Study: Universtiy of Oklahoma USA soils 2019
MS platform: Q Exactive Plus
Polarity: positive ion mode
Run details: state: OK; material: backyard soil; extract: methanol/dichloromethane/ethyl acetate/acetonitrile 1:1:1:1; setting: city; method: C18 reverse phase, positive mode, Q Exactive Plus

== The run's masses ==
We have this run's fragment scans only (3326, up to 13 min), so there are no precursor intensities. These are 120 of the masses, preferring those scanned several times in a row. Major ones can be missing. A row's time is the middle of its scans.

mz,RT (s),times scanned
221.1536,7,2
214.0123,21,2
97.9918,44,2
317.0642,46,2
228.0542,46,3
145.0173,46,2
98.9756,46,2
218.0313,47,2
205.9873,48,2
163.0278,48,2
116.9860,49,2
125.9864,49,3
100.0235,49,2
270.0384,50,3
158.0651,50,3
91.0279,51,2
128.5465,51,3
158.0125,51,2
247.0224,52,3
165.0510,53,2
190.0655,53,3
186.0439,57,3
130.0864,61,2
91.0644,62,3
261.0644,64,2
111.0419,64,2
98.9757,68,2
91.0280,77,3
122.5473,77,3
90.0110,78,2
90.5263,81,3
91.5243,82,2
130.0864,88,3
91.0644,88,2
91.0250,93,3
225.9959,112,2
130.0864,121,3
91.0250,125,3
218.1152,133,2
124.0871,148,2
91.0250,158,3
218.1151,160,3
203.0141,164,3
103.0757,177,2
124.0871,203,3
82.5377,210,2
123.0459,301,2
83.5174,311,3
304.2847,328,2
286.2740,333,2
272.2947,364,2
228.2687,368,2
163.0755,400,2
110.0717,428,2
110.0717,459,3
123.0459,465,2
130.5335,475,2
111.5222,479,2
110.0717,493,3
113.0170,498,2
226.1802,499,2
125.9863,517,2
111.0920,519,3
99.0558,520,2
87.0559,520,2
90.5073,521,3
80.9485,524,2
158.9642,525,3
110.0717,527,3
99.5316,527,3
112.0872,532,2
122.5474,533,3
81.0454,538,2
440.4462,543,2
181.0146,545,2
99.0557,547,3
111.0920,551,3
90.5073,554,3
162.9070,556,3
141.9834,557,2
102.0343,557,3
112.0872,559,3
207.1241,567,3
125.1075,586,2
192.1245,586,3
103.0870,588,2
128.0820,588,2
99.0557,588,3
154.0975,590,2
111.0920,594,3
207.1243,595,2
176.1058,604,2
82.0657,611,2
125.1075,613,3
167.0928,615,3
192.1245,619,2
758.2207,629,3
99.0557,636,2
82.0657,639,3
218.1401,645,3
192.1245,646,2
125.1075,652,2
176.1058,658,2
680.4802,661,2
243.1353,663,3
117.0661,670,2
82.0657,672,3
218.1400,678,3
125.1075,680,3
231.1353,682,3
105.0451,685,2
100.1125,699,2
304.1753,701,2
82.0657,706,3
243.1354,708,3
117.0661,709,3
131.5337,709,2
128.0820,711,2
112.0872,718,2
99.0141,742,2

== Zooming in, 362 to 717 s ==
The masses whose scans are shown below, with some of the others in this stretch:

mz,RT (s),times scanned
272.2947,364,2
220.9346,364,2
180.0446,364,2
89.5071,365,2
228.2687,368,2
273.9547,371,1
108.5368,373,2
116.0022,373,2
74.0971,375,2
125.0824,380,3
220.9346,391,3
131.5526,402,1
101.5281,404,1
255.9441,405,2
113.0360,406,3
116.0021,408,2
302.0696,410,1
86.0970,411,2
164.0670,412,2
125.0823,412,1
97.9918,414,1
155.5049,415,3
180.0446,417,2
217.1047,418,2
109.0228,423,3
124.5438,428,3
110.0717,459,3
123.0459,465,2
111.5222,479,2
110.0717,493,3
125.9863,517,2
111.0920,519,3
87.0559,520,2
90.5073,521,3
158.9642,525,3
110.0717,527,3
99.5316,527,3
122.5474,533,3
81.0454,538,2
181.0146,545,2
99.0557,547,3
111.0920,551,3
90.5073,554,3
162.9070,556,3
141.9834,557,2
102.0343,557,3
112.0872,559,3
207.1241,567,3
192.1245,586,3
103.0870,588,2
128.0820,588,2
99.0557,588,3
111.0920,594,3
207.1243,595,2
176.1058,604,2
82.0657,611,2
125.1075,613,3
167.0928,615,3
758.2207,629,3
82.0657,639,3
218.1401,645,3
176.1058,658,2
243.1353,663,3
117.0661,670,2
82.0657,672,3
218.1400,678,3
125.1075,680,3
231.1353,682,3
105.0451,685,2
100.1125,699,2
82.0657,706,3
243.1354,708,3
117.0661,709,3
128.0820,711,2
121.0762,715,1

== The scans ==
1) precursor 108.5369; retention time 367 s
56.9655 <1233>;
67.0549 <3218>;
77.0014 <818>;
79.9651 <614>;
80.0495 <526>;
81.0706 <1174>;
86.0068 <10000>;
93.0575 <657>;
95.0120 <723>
No confident match or formula.

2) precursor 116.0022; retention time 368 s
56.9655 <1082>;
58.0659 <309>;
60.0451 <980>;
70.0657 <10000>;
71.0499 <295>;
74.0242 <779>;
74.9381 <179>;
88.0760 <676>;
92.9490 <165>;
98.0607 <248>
Unassigned.

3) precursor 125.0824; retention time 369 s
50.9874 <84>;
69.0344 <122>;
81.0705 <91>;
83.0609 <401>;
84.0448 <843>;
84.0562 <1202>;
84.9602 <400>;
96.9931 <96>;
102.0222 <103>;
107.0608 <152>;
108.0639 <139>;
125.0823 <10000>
Low-mass fragments fit 84.0448 C4H6NO+, 83.0609 C4H7N2+, 81.0705 C6H9+.

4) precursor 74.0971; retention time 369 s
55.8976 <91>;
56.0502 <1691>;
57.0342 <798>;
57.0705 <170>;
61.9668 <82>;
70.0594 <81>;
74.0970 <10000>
Best ion formula, uncertain: C4H12N+.

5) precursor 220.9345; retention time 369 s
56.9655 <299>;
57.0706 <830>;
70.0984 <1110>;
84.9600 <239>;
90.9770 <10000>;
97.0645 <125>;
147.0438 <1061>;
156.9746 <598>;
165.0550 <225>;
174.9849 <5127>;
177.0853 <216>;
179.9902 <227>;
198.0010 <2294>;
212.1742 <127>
Reads as inorganic or metal-containing ion. Estimated probability 0.80.

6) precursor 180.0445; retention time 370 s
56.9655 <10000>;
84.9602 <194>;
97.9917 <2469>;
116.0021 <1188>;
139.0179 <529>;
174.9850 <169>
Likely calcium adduct ion: CaC6H10N3O+. Estimated probability 0.59.

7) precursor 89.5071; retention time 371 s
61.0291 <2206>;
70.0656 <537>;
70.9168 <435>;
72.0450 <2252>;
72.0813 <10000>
Not annotated.

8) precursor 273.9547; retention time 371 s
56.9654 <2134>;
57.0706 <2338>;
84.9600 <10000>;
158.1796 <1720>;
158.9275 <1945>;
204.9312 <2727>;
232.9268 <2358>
Reads as inorganic or metal-containing ion. Estimated probability 0.65.

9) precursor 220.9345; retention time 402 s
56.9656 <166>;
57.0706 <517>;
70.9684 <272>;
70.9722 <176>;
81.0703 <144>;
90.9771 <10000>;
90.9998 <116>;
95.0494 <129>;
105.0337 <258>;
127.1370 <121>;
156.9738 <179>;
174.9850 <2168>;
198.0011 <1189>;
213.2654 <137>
Reads as inorganic or metal-containing ion. A better scan would help confirm this. Estimated probability 0.78.

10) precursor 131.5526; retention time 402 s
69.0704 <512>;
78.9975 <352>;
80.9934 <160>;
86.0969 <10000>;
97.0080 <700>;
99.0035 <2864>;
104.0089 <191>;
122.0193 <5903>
Not annotated.

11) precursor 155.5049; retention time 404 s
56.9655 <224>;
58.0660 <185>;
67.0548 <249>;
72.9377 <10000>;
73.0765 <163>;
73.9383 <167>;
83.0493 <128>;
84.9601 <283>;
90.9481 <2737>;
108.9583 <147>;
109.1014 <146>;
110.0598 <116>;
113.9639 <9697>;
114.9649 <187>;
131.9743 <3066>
Reads as inorganic or metal-containing ion. Estimated probability 0.80.

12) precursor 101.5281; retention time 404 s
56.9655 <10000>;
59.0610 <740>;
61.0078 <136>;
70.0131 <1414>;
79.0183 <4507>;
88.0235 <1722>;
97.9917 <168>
Unassigned.

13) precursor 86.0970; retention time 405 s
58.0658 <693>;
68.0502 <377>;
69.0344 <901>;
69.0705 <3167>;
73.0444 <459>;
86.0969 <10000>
Ion C5H12N+, likely [M+H]+ of C5H11N; structure open. Estimated probability 0.89.
Ranked candidates for C5H11N [M+H]+:
  Piperidine, C1CCNCC1 0.20
  3-methylbutan-1-imine, CC(C)CC=N 0.10
  2-methylbutan-1-imine, CCC(C)C=N 0.04
  other 0.66
Fragment ions:
  m/z 58.0658 C3H8N+ loss of C2H4
  m/z 69.0705 C5H9+ loss of NH3
  m/z 86.0969 precursor

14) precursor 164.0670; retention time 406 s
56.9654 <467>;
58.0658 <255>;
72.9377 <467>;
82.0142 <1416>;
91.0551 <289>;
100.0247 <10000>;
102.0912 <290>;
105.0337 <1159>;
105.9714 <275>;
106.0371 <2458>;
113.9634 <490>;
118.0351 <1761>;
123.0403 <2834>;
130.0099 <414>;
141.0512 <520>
Likely magnesium adduct ion: MgC6H10N3O+. Estimated probability 0.56.

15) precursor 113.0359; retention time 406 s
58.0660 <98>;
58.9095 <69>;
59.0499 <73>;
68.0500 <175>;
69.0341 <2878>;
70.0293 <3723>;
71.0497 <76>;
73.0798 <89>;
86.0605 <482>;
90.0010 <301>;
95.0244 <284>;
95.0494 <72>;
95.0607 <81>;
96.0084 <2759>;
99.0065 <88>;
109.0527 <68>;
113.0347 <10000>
Tentatively Uracil, O=c1cc[nH]c(=O)[nH]1 (C4H4N2O2, [M+H]+). Estimated probability 0.52.
Ranked candidates for C4H4N2O2 [M+H]+:
  Uracil, O=c1cc[nH]c(=O)[nH]1 0.52
  other 0.48
Fragment ions:
  m/z 70.0293 C3H4NO+ loss of HNCO
  m/z 95.0244 C4H3N2O+ loss of H2O
  m/z 96.0084 C4H2NO2+ loss of NH3
  m/z 113.0347 precursor

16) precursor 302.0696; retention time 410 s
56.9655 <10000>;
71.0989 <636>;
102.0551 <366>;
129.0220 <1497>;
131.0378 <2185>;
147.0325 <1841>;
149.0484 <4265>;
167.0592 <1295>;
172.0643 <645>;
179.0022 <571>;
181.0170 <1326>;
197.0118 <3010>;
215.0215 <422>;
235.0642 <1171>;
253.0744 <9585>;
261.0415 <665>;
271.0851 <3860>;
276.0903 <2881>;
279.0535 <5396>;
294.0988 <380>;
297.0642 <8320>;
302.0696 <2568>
Likely calcium adduct ion: CaC14H16NO4+. Estimated probability 0.79.

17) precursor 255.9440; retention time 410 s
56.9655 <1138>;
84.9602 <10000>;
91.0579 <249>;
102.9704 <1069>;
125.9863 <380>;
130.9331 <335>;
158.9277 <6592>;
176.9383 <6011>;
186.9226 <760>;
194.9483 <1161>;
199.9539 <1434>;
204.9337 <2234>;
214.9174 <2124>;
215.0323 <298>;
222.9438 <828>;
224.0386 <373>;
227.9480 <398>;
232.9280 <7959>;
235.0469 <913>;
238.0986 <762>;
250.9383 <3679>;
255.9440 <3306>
Reads as inorganic or metal-containing ion. Estimated probability 0.80.

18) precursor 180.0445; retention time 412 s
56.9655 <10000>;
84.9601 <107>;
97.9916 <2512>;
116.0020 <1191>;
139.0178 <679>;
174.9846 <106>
Likely calcium adduct ion: CaC6H10N3O+. Estimated probability 0.90.

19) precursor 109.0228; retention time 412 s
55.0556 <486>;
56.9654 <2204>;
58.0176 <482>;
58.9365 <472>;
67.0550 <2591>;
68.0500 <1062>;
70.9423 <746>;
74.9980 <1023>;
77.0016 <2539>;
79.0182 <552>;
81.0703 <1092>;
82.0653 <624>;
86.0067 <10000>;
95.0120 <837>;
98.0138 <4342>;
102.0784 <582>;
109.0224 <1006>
Unassigned.

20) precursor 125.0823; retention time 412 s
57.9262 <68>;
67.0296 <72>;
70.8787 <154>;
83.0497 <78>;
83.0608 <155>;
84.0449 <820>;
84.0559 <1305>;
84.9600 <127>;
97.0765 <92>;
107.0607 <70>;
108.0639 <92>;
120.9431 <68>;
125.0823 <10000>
Low-mass fragments fit 97.0765 C5H9N2+, 84.0449 C4H6NO+, 83.0608 C4H7N2+, 83.0497 C5H7O+, 67.0296 C3H3N2+.

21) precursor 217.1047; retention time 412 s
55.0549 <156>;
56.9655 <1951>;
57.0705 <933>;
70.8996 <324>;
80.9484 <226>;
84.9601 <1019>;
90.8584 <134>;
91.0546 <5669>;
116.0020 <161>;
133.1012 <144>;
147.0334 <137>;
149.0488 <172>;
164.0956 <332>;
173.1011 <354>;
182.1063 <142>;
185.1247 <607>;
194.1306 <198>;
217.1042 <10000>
Low-mass fragments fit 91.0546 C7H7+, 57.0705 C4H9+.

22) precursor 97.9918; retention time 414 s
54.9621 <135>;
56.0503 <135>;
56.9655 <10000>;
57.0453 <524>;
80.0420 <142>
Reads as inorganic or metal-containing ion. A better scan would help confirm this. Estimated probability 0.78.

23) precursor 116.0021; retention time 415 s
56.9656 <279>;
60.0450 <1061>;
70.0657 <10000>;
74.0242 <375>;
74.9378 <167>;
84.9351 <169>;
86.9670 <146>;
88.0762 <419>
Not annotated.

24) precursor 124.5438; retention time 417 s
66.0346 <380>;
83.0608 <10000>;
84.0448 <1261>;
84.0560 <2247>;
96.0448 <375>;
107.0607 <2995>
Unknown.

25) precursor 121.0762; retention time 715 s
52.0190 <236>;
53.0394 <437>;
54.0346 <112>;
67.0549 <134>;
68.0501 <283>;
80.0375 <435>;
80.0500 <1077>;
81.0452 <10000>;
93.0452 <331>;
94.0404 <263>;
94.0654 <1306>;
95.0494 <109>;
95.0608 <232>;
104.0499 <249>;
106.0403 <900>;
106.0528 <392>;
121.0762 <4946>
Ion C7H9N2+, likely [M+H]+ of C7H8N2; structure open. Estimated probability 0.95.
Ranked candidates for C7H8N2 [M+H]+:
  Isopropenylpyrazine, C=C(C)c1cnccn1 0.39
  other 0.61
Fragment ions:
  m/z 53.0394 C4H5+ loss of C3H4N2
  m/z 80.0500 C5H6N+ loss of C2H3N
  m/z 81.0452 C4H5N2+ loss of C3H4
  m/z 94.0654 C6H8N+ loss of HCN
  m/z 121.0762 precursor

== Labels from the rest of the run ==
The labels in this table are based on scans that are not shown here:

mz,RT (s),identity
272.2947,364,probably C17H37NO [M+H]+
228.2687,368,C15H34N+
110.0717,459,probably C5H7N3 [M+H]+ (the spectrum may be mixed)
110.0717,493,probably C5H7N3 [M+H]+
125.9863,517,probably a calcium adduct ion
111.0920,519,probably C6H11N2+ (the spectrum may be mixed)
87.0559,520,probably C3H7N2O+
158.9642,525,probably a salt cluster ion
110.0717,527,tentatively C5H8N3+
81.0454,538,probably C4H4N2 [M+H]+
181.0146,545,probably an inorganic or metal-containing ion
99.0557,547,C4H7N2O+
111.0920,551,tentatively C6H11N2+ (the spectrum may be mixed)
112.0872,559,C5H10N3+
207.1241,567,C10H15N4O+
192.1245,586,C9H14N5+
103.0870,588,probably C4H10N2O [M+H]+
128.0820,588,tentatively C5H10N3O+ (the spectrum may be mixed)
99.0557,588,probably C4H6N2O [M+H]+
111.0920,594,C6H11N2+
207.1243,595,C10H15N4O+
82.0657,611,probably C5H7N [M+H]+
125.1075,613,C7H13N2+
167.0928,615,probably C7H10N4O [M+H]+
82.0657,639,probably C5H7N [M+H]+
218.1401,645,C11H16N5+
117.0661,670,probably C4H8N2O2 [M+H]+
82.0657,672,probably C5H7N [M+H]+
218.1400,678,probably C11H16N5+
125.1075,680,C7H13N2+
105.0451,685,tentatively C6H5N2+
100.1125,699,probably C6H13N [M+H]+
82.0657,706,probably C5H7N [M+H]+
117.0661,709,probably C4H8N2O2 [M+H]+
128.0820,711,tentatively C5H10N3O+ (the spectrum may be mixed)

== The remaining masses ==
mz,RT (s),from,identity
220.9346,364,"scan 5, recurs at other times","probably an inorganic or metal-containing ion (perhaps background, or a peak's tail)"
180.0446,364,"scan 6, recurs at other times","probably a calcium adduct ion (perhaps background, or a peak's tail)"
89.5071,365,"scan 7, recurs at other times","unassigned (perhaps background, or a peak's tail)"
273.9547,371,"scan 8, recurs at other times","probably an inorganic or metal-containing ion (perhaps background, or a peak's tail)"
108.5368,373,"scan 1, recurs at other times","unassigned (perhaps background, or a peak's tail)"
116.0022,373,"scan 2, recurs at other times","unassigned (perhaps background, or a peak's tail)"
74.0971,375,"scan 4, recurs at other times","tentatively C4H12N+ (perhaps background, or a peak's tail)"
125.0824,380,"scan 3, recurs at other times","unassigned (perhaps background, or a peak's tail)"
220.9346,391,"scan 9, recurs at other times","probably an inorganic or metal-containing ion (perhaps background, or a peak's tail)"
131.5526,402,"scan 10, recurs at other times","unassigned (perhaps background, or a peak's tail)"
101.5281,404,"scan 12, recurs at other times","unassigned (perhaps background, or a peak's tail)"
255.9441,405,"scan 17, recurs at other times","probably an inorganic or metal-containing ion (perhaps background, or a peak's tail)"
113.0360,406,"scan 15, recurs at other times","tentatively Uracil, C4H4N2O2 [M+H]+ (perhaps background, or a peak's tail)"
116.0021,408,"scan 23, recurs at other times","unassigned (perhaps background, or a peak's tail)"
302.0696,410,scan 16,probably a calcium adduct ion
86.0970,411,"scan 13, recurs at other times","probably C5H11N [M+H]+ (perhaps background, or a peak's tail)"
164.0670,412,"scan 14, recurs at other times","probably a magnesium adduct ion (perhaps background, or a peak's tail)"
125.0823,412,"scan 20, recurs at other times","unassigned (perhaps background, or a peak's tail)"
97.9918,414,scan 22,probably an inorganic or metal-containing ion
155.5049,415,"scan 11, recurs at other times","probably an inorganic or metal-containing ion (perhaps background, or a peak's tail)"
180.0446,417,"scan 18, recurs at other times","probably a calcium adduct ion (perhaps background, or a peak's tail)"
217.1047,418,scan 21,unassigned
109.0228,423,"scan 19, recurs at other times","unassigned (perhaps background, or a peak's tail)"
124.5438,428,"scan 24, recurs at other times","unassigned (perhaps background, or a peak's tail)"
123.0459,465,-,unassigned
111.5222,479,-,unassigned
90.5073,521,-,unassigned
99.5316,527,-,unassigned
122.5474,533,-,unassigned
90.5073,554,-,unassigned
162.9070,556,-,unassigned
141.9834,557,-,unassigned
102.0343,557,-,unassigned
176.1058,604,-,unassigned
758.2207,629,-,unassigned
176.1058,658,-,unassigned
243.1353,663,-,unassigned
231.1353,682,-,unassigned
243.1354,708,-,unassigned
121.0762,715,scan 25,probably C7H8N2 [M+H]+